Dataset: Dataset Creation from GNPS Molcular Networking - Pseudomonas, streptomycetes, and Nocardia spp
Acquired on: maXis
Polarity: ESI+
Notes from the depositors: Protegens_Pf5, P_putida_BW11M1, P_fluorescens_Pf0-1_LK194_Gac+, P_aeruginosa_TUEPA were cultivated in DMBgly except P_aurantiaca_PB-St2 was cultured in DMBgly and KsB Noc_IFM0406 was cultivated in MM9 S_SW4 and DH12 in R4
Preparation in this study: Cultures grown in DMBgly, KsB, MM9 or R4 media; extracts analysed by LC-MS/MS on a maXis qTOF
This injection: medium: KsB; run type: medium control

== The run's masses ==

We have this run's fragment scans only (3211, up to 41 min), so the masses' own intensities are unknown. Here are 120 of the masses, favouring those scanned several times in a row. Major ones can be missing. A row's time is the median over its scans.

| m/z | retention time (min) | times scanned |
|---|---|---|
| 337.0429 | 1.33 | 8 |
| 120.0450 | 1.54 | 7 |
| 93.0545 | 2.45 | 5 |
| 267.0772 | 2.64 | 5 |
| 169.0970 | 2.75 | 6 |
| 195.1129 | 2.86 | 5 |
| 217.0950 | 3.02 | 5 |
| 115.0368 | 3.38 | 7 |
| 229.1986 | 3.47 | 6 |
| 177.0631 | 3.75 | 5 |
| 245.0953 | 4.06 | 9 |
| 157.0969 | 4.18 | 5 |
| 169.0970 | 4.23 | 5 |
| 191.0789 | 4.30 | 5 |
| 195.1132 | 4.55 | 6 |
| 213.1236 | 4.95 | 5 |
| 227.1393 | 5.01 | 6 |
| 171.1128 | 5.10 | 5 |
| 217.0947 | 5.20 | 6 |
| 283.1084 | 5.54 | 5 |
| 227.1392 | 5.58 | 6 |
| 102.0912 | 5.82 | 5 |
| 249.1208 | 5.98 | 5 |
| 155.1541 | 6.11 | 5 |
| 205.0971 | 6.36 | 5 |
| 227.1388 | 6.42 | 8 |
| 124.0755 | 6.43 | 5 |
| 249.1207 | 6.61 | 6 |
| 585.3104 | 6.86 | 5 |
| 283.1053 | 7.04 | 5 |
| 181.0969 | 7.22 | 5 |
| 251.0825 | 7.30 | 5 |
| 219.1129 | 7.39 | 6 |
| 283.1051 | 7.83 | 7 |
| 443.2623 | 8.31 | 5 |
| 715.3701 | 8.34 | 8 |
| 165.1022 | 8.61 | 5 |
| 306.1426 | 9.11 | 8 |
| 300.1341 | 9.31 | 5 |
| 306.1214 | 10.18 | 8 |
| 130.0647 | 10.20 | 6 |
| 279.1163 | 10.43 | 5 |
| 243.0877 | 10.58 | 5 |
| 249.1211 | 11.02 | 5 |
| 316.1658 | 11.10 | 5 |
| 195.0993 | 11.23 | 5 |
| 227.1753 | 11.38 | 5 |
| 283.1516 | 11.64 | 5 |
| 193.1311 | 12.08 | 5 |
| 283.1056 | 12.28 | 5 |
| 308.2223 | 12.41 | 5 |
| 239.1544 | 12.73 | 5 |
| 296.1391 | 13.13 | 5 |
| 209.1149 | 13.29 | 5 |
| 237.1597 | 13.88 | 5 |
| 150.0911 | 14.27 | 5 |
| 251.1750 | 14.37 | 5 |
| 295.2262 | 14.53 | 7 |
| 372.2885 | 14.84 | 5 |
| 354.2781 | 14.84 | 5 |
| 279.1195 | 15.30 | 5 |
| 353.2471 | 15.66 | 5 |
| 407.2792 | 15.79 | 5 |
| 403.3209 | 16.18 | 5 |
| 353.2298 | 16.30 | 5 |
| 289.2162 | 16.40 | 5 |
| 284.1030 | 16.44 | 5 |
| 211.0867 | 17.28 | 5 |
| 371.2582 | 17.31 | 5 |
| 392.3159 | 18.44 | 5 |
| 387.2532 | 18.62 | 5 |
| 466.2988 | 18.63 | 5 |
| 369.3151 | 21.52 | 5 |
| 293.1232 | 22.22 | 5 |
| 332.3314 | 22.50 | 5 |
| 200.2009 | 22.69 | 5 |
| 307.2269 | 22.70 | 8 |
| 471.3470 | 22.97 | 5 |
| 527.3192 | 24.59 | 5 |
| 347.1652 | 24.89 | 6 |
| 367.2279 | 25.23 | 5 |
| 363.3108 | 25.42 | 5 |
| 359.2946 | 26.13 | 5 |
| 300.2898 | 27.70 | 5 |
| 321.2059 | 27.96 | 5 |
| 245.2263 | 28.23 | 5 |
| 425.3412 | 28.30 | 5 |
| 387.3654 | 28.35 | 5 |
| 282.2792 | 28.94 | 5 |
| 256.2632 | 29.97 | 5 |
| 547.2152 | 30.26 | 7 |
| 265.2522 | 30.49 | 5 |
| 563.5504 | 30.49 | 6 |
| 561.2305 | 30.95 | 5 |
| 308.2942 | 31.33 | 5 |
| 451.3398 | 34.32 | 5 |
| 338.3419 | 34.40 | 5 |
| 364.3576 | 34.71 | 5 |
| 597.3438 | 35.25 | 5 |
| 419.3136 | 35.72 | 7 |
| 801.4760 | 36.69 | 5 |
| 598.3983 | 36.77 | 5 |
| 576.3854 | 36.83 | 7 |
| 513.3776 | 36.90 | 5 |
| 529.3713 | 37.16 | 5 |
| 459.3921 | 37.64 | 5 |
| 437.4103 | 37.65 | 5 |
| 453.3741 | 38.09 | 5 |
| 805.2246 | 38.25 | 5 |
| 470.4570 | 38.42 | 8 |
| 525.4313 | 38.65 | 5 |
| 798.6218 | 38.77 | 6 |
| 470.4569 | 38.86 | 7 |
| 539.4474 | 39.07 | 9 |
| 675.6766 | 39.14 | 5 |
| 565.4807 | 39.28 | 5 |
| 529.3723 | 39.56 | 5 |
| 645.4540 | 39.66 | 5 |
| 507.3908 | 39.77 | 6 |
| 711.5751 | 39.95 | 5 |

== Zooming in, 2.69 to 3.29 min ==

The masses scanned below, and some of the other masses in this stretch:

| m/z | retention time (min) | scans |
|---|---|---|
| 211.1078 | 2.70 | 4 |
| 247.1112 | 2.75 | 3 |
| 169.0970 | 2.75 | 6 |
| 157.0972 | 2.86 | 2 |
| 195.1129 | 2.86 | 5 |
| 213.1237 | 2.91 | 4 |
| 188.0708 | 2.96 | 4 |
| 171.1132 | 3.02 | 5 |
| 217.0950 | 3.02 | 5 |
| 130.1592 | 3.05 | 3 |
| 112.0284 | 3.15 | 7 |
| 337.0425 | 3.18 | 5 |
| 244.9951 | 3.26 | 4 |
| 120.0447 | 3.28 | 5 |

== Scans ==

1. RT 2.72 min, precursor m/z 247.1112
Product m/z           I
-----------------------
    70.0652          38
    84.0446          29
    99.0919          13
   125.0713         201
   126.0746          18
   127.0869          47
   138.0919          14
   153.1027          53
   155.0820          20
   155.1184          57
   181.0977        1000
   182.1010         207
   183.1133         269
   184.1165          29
Level 4: C10H18N2O3S | [M+H]+.
Annotated peaks: 125.0713 C6H9N2O+ (loss of C4H10O2S); 127.0869 C6H11N2O+ (loss of C4H8O2S); 153.1027 C8H13N2O+ (loss of C2H6O2S); 155.1184 C8H15N2O+ (loss of C2H4O2S); 181.0977 C9H13N2O2+; 183.1133 C9H15N2O2+ (loss of CH4OS)

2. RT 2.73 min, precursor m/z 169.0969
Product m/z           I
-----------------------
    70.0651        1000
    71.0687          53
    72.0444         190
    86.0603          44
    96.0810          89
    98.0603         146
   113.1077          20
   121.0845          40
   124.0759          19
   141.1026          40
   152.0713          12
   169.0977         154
[M+H]+ of C8H12N2O2; a weak lead is Cyclo(-Ala-Pro), CC1N=C(O)C2CCCN2C1=O or something close to it. Class: Carboxylic acids and derivatives.
Annotated peaks: 70.0651 C4H8N+ (loss of C4H5NO2); 72.0444 C3H6NO+ (loss of C5H7NO); 86.0603 C4H8NO+ (loss of C4H5NO); 96.0810 C6H10N+ (loss of C2H3NO2); 98.0603 C5H8NO+ (loss of C3H5NO); 169.0977 C8H13N2O2+ (precursor)
Candidates for C8H12N2O2 [M+H]+, with the chance of each: Cyclo(-Ala-Pro), CC1N=C(O)C2CCCN2C1=O: 0.47; something else: 0.53

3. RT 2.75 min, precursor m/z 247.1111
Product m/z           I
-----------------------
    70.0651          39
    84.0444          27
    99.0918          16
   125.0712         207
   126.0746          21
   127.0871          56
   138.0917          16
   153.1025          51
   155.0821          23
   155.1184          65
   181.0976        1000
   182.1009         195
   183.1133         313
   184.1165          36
Formula C10H18N2O3S ([M+H]+), rings plus double bonds: 3. No structure assigned.
Annotated peaks: 125.0712 C6H9N2O+ (loss of C4H10O2S); 127.0871 C6H11N2O+ (loss of C4H8O2S); 153.1025 C8H13N2O+ (loss of C2H6O2S); 155.1184 C8H15N2O+ (loss of C2H4O2S); 181.0976 C9H13N2O2+; 183.1133 C9H15N2O2+ (loss of CH4OS)

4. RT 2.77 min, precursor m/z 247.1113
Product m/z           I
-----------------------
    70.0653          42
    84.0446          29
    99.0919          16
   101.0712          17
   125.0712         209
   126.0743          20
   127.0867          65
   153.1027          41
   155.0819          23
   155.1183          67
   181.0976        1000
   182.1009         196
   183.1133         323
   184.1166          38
Best formula C10H18N2O3S as [M+H]+; not identified further.
Annotated peaks: 70.0653 C4H8N+ (loss of C6H11NO3S); 125.0712 C6H9N2O+ (loss of C4H10O2S); 127.0867 C6H11N2O+ (loss of C4H8O2S); 153.1027 C8H13N2O+ (loss of C2H6O2S); 155.1183 C8H15N2O+ (loss of C2H4O2S); 181.0976 C9H13N2O2+; 183.1133 C9H15N2O2+ (loss of CH4OS)

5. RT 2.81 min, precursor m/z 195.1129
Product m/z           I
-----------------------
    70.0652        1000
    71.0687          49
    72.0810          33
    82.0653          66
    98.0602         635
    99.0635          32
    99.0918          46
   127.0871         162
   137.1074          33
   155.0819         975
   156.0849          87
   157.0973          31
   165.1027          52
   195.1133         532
Ion formula C10H15N2O2+; adduct and structure open.
Annotated peaks: 70.0652 C4H8N+ (loss of C6H7NO2); 82.0653 C5H8N+ (loss of C5H7NO2); 98.0602 C5H8NO+ (loss of C5H7NO); 99.0918 C5H11N2+ (loss of C5H4O2); 127.0871 C6H11N2O+ (loss of C4H4O); 155.0819 C7H11N2O2+ (loss of C3H4); 165.1027 C9H13N2O+ (loss of CH2O); 195.1133 C10H15N2O2+ (precursor)

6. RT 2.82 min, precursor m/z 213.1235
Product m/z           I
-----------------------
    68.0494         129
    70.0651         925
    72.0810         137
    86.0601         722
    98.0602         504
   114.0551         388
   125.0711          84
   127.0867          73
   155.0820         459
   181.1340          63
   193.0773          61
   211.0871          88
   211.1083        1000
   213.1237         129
Likely formula C10H16N2O3 ([M+H]+, ion C10H17N2O3+). Class: Carboxylic acids and derivatives.
Annotated peaks: 68.0494 C4H6N+ (loss of C6H11NO3); 70.0651 C4H8N+ (loss of C6H9NO3); 72.0810 C4H10N+ (loss of C6H7NO3); 86.0601 C4H8NO+ (loss of C6H9NO2); 98.0602 C5H8NO+ (loss of C5H9NO2); 114.0551 C5H8NO2+ (loss of C5H9NO); 125.0711 C6H9N2O+ (loss of C4H8O2); 127.0867 C6H11N2O+ (loss of C4H6O2); 155.0820 C7H11N2O2+ (loss of C3H6O); 213.1237 C10H17N2O3+ (precursor)
Candidates for C10H16N2O3 [M+H]+, with the chance of each: CC(C)C1NC(=O)C2C(O)CCN2C1=O: 0.11; CC(C)C1NC(=O)C2CC(O)CN2C1=O: 0.06; 1-(2-oxopropyl)-3-propan-2-ylpiperazine-2,5-dione, CC(=O)CN1CC(=O)NC(C(C)C)C1=O: 0.03; CC(C)C1N=C(O)C2CCC(O)N2C1=O (in silico): 0.03; something else: 0.77

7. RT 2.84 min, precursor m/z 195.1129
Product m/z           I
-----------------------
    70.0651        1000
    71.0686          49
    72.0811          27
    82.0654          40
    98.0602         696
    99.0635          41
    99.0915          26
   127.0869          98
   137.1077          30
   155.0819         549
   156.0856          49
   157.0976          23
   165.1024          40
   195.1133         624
Elutes with scan 6, and together they fit one molecule, C10H16N2O3, as [M+H]+ there and [M+H-H2O]+ here. The ion is then C10H15N2O2+.
Annotated peaks: 70.0651 C4H8N+ (loss of C6H7NO2); 82.0654 C5H8N+ (loss of C5H7NO2); 98.0602 C5H8NO+ (loss of C5H7NO); 127.0869 C6H11N2O+ (loss of C4H4O); 155.0819 C7H11N2O2+ (loss of C3H4); 195.1133 C10H15N2O2+ (precursor)

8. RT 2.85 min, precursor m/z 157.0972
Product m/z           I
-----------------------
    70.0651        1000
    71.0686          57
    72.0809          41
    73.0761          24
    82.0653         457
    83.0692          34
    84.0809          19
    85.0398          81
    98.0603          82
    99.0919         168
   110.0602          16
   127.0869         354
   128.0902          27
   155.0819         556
Likely formula C7H12N2O2 ([M+H]+, ion C7H13N2O2+).
Annotated peaks: 70.0651 C4H8N+ (loss of C3H5NO2); 72.0809 C4H10N+ (loss of C3H3NO2); 82.0653 C5H8N+ (loss of C2H5NO2); 85.0398 C3H5N2O+ (loss of C4H8O); 98.0603 C5H8NO+ (loss of C2H5NO); 99.0919 C5H11N2+ (loss of C2H2O2); 127.0869 C6H11N2O+ (loss of CH2O)

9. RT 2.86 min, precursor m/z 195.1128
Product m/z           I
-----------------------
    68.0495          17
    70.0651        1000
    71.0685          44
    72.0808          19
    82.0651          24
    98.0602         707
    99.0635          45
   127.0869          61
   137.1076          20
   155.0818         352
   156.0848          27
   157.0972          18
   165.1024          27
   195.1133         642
Comes out with scan 6, and together they fit one molecule, C10H16N2O3, as [M+H]+ there and [M+H-H2O]+ here. So this ion is probably C10H15N2O2+.
Annotated peaks: 70.0651 C4H8N+ (loss of C6H7NO2); 98.0602 C5H8NO+ (loss of C5H7NO); 127.0869 C6H11N2O+ (loss of C4H4O); 155.0818 C7H11N2O2+ (loss of C3H4); 195.1133 C10H15N2O2+ (precursor)

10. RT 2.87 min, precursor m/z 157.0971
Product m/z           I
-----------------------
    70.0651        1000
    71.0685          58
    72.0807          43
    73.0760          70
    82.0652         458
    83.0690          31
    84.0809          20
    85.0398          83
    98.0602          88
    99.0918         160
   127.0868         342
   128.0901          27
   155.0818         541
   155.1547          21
Likely formula C7H12N2O2 ([M+H]+, ion C7H13N2O2+).
Annotated peaks: 70.0651 C4H8N+ (loss of C3H5NO2); 72.0807 C4H10N+ (loss of C3H3NO2); 73.0760 C3H9N2+ (loss of C4H4O2); 82.0652 C5H8N+ (loss of C2H5NO2); 85.0398 C3H5N2O+ (loss of C4H8O); 98.0602 C5H8NO+ (loss of C2H5NO); 99.0918 C5H11N2+ (loss of C2H2O2); 127.0868 C6H11N2O+ (loss of CH2O)

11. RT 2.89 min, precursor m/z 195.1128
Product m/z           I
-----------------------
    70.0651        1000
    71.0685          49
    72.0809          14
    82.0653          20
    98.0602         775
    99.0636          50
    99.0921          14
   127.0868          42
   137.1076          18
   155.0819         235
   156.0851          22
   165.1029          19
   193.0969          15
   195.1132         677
Comes out with scan 6, and together they fit one molecule, C10H16N2O3, as [M+H]+ there and [M+H-H2O]+ here. That would make the ion C10H15N2O2+.
Annotated peaks: 70.0651 C4H8N+ (loss of C6H7NO2); 98.0602 C5H8NO+ (loss of C5H7NO); 127.0868 C6H11N2O+ (loss of C4H4O); 155.0819 C7H11N2O2+ (loss of C3H4); 195.1132 C10H15N2O2+ (precursor)

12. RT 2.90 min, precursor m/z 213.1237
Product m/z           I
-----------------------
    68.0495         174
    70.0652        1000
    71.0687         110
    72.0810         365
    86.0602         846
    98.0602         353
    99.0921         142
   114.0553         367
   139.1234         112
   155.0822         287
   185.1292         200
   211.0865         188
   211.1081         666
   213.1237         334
Likely formula C10H16N2O3 ([M+H]+, ion C10H17N2O3+). Class: Carboxylic acids and derivatives.
Annotated peaks: 68.0495 C4H6N+ (loss of C6H11NO3); 70.0652 C4H8N+ (loss of C6H9NO3); 72.0810 C4H10N+ (loss of C6H7NO3); 86.0602 C4H8NO+ (loss of C6H9NO2); 98.0602 C5H8NO+ (loss of C5H9NO2); 99.0921 C5H11N2+ (loss of C5H6O3); 114.0553 C5H8NO2+ (loss of C5H9NO); 139.1234 C8H15N2+ (loss of C2H2O3); 155.0822 C7H11N2O2+ (loss of C3H6O); 185.1292 C9H17N2O2+ (loss of CO); 213.1237 C10H17N2O3+ (precursor)
Candidates for C10H16N2O3 [M+H]+, with the chance of each: CC(C)C1NC(=O)C2C(O)CCN2C1=O: 0.11; CC(C)C1NC(=O)C2CC(O)CN2C1=O: 0.06; 1-(2-oxopropyl)-3-propan-2-ylpiperazine-2,5-dione, CC(=O)CN1CC(=O)NC(C(C)C)C1=O: 0.03; CC(C)C1N=C(O)C2CCC(O)N2C1=O (in silico): 0.03; something else: 0.77

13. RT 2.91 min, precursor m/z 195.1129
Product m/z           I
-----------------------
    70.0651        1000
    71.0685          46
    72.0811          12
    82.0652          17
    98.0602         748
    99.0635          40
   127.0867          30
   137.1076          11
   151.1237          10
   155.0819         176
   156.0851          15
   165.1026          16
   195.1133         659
Appears at about the same time as scan 6, and the two masses fit one molecule, C10H16N2O3, as [M+H]+ there and [M+H-H2O]+ here. The ion is then C10H15N2O2+.
Annotated peaks: 70.0651 C4H8N+ (loss of C6H7NO2); 98.0602 C5H8NO+ (loss of C5H7NO); 155.0819 C7H11N2O2+ (loss of C3H4); 195.1133 C10H15N2O2+ (precursor)

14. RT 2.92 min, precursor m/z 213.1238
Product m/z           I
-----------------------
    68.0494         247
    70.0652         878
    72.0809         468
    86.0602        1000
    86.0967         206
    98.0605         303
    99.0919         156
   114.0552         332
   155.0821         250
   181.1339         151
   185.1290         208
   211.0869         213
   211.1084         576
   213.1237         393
Likely formula C10H16N2O3 ([M+H]+, ion C10H17N2O3+). Class: Carboxylic acids and derivatives.
Annotated peaks: 68.0494 C4H6N+ (loss of C6H11NO3); 70.0652 C4H8N+ (loss of C6H9NO3); 72.0809 C4H10N+ (loss of C6H7NO3); 86.0602 C4H8NO+ (loss of C6H9NO2); 86.0967 C5H12N+ (loss of C5H5NO3); 98.0605 C5H8NO+ (loss of C5H9NO2); 99.0919 C5H11N2+ (loss of C5H6O3); 114.0552 C5H8NO2+ (loss of C5H9NO); 155.0821 C7H11N2O2+ (loss of C3H6O); 185.1290 C9H17N2O2+ (loss of CO); 213.1237 C10H17N2O3+ (precursor)
Candidates for C10H16N2O3 [M+H]+, with the chance of each: CC(C)C1NC(=O)C2C(O)CCN2C1=O: 0.11; CC(C)C1NC(=O)C2CC(O)CN2C1=O: 0.06; 1-(2-oxopropyl)-3-propan-2-ylpiperazine-2,5-dione, CC(=O)CN1CC(=O)NC(C(C)C)C1=O: 0.03; CC(C)C1N=C(O)C2CCC(O)N2C1=O (in silico): 0.03; something else: 0.77

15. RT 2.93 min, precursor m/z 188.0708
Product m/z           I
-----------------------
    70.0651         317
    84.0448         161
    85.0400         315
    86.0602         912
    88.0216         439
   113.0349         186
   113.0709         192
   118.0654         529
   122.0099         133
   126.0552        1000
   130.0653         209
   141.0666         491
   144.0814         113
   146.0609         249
Ion formula probably C11H10NO2+.

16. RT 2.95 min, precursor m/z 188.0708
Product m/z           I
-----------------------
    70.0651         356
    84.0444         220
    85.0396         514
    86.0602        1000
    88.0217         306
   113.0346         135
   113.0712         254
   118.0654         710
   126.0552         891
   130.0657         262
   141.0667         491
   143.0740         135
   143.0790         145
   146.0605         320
Ion formula probably C11H10NO2+.

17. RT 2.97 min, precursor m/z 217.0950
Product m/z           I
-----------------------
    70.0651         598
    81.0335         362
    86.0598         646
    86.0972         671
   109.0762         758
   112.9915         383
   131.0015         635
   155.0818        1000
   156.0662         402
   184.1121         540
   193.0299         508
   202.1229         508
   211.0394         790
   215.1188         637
[M+Na]+ of C10H14N2O2; a weak lead is O=C1C2CCCN2C(=O)C2CCCN12 or something close to it. This ion alone may not settle the call.
Annotated peaks: 70.0651 C4H8N+ (loss of C6H6NNaO2); 81.0335 C5H5O+ (loss of C5H9N2NaO); 86.0598 C4H8NO+ (loss of C6H6NNaO); 86.0972 C5H12N+ (loss of C5H2NNaO2); 109.0762 C6H9N2+ (loss of C4H5NaO2); 155.0818 C7H11N2O2+ (loss of C3H3Na); 156.0662 C8H9N2Na+•

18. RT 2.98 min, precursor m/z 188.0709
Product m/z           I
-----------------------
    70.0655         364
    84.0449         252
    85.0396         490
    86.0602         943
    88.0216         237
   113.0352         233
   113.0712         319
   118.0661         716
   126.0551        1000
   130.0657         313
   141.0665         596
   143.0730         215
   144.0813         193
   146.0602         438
Ion formula probably C11H10NO2+.

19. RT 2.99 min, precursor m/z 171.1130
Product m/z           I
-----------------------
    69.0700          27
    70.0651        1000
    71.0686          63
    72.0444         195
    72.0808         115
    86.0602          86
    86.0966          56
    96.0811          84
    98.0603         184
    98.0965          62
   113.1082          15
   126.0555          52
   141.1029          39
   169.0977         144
Likely formula C8H14N2O2 ([M+H]+, ion C8H15N2O2+).
Annotated peaks: 70.0651 C4H8N+ (loss of C4H7NO2); 72.0444 C3H6NO+ (loss of C5H9NO); 72.0808 C4H10N+ (loss of C4H5NO2); 86.0602 C4H8NO+ (loss of C4H7NO); 86.0966 C5H12N+ (loss of C3H3NO2); 96.0811 C6H10N+ (loss of C2H5NO2); 98.0603 C5H8NO+ (loss of C3H7NO); 98.0965 C6H12N+ (loss of C2H3NO2); 126.0555 C6H8NO2+ (loss of C2H7N)

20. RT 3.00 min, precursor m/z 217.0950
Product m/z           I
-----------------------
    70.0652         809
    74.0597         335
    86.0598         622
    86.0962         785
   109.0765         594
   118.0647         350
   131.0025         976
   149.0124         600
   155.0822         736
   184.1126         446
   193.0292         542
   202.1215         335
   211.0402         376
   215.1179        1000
Ion formula C10H14N2NaO2+; adduct and structure open. This ion alone may not settle the call.

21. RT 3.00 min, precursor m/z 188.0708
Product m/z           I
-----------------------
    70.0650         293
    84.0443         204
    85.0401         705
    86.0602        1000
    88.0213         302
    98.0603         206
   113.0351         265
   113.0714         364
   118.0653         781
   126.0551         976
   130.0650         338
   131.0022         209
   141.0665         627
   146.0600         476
Ion formula probably C11H10NO2+.

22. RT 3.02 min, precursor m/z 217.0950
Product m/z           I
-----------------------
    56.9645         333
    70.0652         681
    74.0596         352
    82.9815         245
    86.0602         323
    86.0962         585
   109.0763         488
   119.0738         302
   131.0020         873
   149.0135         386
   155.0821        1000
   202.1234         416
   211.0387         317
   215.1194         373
Ion formula probably C10H14N2NaO2+. This ion alone may not settle the call.
Annotated peaks: 70.0652 C4H8N+ (loss of C6H6NNaO2); 74.0596 C3H8NO+ (loss of C7H6NNaO); 86.0602 C4H8NO+ (loss of C6H6NNaO); 86.0962 C5H12N+ (loss of C5H2NNaO2); 109.0763 C6H9N2+ (loss of C4H5NaO2); 119.0738 C8H9N+•; 155.0821 C7H11N2O2+ (loss of C3H3Na)

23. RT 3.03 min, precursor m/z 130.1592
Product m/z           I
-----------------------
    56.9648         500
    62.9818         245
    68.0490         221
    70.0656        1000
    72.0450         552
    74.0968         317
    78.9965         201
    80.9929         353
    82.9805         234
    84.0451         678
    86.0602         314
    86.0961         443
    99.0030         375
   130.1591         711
Ion formula probably C8H20N+. Some main peaks are unassigned, so the spectrum may be mixed.

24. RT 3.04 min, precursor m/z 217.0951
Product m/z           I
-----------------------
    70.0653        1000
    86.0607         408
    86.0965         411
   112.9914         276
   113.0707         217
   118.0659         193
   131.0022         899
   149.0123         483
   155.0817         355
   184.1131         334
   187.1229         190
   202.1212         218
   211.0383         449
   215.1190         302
By mass alone: 155.0817 C7H11N2O2+, 118.0659 C8H8N+, 113.0707 C5H9N2O+, 86.0965 C5H12N+, 86.0607 C4H8NO+, 70.0653 C4H8N+.

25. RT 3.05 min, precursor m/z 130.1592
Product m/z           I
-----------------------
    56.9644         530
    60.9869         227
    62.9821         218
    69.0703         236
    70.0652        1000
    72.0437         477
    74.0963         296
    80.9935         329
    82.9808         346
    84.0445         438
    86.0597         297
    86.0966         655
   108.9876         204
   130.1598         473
Ion formula C8H20N+; adduct and structure open. Some main peaks are unassigned, so the spectrum may be mixed.

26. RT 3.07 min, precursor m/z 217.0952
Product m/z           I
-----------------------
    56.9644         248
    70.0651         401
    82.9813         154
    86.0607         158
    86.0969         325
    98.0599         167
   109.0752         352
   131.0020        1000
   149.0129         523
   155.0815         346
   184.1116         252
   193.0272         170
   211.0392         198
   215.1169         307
By mass alone: 86.0969 C5H12N+, 86.0607 C4H8NO+, 70.0651 C4H8N+.

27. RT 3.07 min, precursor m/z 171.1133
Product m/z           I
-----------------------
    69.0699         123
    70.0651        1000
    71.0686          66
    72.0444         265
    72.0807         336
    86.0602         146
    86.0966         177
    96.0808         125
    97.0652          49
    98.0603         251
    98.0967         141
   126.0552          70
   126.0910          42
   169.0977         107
Likely formula C8H14N2O2 ([M+H]+, ion C8H15N2O2+).
Annotated peaks: 69.0699 C5H9+ (loss of C3H6N2O2); 70.0651 C4H8N+ (loss of C4H7NO2); 72.0444 C3H6NO+ (loss of C5H9NO); 72.0807 C4H10N+ (loss of C4H5NO2); 86.0602 C4H8NO+ (loss of C4H7NO); 86.0966 C5H12N+ (loss of C3H3NO2); 96.0808 C6H10N+ (loss of C2H5NO2); 97.0652 C6H9O+ (loss of C2H6N2O); 98.0603 C5H8NO+ (loss of C3H7NO); 98.0967 C6H12N+ (loss of C2H3NO2); 126.0552 C6H8NO2+ (loss of C2H7N); 126.0910 C7H12NO+ (loss of CH3NO)

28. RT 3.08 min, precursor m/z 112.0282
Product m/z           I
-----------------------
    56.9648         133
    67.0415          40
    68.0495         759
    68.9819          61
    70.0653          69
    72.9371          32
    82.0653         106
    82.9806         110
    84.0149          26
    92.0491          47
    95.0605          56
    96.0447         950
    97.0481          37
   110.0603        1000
Unassigned.

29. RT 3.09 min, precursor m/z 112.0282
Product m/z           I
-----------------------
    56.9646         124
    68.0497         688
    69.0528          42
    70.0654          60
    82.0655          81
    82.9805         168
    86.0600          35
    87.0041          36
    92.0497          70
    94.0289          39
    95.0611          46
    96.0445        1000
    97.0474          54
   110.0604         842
No annotation.

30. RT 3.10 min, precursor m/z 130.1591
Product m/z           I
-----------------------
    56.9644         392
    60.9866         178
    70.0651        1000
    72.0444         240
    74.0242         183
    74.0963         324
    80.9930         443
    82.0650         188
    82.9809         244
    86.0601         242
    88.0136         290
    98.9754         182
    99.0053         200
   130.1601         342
Ion formula C8H20N+; adduct and structure open. Some main peaks are unassigned, so the spectrum may be mixed.

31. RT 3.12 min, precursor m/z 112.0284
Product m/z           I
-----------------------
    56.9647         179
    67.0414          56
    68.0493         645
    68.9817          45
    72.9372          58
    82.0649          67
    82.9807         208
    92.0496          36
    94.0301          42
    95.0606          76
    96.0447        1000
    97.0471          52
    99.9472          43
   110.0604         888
Unknown.

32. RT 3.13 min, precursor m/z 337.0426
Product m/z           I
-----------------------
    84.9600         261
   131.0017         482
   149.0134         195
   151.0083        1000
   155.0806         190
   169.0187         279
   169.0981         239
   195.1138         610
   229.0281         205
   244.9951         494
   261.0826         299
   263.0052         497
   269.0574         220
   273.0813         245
Unassigned.

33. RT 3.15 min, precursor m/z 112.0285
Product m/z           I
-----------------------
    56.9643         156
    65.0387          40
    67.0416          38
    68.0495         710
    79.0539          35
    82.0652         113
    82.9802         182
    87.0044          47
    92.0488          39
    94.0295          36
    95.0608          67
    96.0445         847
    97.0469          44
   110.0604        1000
No annotation.

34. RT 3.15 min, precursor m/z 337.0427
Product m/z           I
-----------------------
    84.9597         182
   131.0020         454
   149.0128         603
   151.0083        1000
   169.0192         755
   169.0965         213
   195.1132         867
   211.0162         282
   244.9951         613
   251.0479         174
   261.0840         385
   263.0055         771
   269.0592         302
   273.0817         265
Unknown.

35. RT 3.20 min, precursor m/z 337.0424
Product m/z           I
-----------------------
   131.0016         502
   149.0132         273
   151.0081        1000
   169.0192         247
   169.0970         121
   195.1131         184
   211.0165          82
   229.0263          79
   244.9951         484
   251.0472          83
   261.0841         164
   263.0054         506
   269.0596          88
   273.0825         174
Likely metal adduct ion.

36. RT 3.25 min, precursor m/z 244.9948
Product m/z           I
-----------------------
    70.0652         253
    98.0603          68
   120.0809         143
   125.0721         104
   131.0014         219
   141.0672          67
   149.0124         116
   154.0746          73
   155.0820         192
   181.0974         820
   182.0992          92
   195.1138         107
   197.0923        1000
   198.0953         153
Unknown.

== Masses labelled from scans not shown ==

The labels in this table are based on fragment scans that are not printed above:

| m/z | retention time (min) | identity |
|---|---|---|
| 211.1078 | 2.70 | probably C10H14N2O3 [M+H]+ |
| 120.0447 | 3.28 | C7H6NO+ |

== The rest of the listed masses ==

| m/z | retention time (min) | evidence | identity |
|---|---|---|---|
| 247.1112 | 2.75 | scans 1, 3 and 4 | probably C10H18N2O3S [M+H]+ |
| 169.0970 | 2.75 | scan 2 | tentatively Cyclo(-Ala-Pro) or an isomer, C8H12N2O2 [M+H]+ |
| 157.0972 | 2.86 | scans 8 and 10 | probably C7H12N2O2 [M+H]+ |
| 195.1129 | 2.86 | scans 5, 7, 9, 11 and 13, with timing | probably [M+H-H2O]+ of the molecule that gives 213.1237 (C10H16N2O3) |
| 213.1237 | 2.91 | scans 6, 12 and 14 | probably C10H16N2O3 [M+H]+ |
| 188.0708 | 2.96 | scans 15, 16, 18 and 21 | tentatively C11H10NO2+ |
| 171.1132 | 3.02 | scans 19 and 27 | probably C8H14N2O2 [M+H]+ |
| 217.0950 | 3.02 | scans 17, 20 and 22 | tentatively O=C1C2CCCN2C(=O)C2CCCN12 or an isomer, C10H14N2O2 [M+Na]+ |
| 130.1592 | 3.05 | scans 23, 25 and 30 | tentatively C8H20N+ (the spectrum may be mixed) |
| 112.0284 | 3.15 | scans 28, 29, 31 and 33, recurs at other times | no label (perhaps background, or a peak's tail) |
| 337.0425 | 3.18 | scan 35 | probably a metal adduct ion |
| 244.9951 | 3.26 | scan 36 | no label |

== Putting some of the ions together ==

- At 2.91 min, 2 masses probably come from one molecule, C10H16N2O3: 213.1237 [M+H]+ and 195.1129 [M+H-H2O]+.